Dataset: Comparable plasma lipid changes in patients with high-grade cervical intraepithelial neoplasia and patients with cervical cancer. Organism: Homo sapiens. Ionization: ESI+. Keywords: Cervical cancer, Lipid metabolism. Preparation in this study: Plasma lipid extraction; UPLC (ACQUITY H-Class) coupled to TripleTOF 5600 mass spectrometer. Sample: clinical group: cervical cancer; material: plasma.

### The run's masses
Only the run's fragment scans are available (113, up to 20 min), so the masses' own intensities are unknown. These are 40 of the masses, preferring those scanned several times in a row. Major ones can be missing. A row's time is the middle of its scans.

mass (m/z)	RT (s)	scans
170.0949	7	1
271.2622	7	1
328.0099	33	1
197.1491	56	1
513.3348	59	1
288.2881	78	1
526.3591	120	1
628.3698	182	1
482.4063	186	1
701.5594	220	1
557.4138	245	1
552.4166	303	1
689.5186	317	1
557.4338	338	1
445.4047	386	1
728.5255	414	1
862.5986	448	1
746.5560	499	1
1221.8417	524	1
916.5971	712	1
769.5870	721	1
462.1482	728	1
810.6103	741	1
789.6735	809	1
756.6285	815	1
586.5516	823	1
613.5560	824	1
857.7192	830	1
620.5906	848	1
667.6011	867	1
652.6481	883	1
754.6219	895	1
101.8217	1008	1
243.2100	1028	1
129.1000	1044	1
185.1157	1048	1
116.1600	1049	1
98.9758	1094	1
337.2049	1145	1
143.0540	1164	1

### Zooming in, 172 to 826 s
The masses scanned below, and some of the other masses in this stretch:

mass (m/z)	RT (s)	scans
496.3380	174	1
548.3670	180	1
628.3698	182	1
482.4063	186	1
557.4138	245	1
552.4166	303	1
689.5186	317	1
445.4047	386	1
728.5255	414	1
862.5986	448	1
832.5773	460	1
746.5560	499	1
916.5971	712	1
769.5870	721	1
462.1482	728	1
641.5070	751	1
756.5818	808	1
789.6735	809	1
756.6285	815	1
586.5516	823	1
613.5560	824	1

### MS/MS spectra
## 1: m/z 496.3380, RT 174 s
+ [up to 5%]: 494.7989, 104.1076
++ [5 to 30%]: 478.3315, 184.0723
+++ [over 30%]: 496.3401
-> Ion formula probably C24H51NO7P+.

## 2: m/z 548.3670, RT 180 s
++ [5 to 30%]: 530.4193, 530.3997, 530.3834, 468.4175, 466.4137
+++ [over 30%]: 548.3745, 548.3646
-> Ion formula probably C28H55NO7P+. This scan alone may not settle the call.

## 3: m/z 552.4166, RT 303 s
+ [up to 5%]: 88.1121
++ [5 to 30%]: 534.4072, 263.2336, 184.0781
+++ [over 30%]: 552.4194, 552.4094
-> Ion formula probably C34H54N3O3+. (p = 0.69).
Fragment ions: 88.1121 C5H14N+ | 263.2336 C13H31N2O3+ | 534.4072 C34H52N3O2+ | 552.4094 C34H54N3O3+ precursor | 552.4194 C34H54N3O3+ precursor

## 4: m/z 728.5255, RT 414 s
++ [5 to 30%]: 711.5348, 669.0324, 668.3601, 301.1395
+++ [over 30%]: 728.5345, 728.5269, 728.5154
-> Ion formula probably C40H75NO8P+. This scan alone may not settle the call.

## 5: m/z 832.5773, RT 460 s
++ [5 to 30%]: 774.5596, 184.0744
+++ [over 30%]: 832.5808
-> Probably PC 40:7, C48H82NO8P, as [M+H]+. (p = 0.81)

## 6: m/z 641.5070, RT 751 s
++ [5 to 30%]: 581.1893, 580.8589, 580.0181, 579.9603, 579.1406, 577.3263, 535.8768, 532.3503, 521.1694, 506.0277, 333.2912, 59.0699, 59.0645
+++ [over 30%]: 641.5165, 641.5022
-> Ion formula probably C39H70NaO5+. This ion alone may not settle the call.

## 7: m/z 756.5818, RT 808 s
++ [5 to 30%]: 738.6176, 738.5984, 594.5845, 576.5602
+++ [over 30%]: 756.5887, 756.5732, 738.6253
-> Ion formula probably C43H81NO7P+. The selected precursor is its M+2 isotope peak.

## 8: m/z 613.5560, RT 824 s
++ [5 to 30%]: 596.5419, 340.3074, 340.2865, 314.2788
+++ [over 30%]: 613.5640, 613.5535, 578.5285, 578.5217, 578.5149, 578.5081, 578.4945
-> Ion formula probably C37H74NO5+. The selected precursor is its M+1 isotope peak. (p = 0.77)

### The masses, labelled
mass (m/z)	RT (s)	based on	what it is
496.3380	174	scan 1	tentatively C24H51NO7P+
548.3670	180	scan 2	tentatively C28H55NO7P+
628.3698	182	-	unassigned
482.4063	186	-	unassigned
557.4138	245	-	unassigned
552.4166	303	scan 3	tentatively C34H54N3O3+
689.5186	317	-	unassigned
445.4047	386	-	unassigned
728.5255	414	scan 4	tentatively C40H75NO8P+
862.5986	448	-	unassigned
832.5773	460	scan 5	likely PC 40:7, C48H82NO8P [M+H]+
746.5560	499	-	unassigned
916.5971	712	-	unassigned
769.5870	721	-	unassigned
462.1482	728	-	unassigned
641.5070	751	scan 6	tentatively C39H70NaO5+
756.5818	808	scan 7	perhaps an isotope peak of C43H81NO7P+
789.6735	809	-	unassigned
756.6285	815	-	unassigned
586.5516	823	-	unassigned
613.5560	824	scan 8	perhaps an isotope peak of C37H74NO5+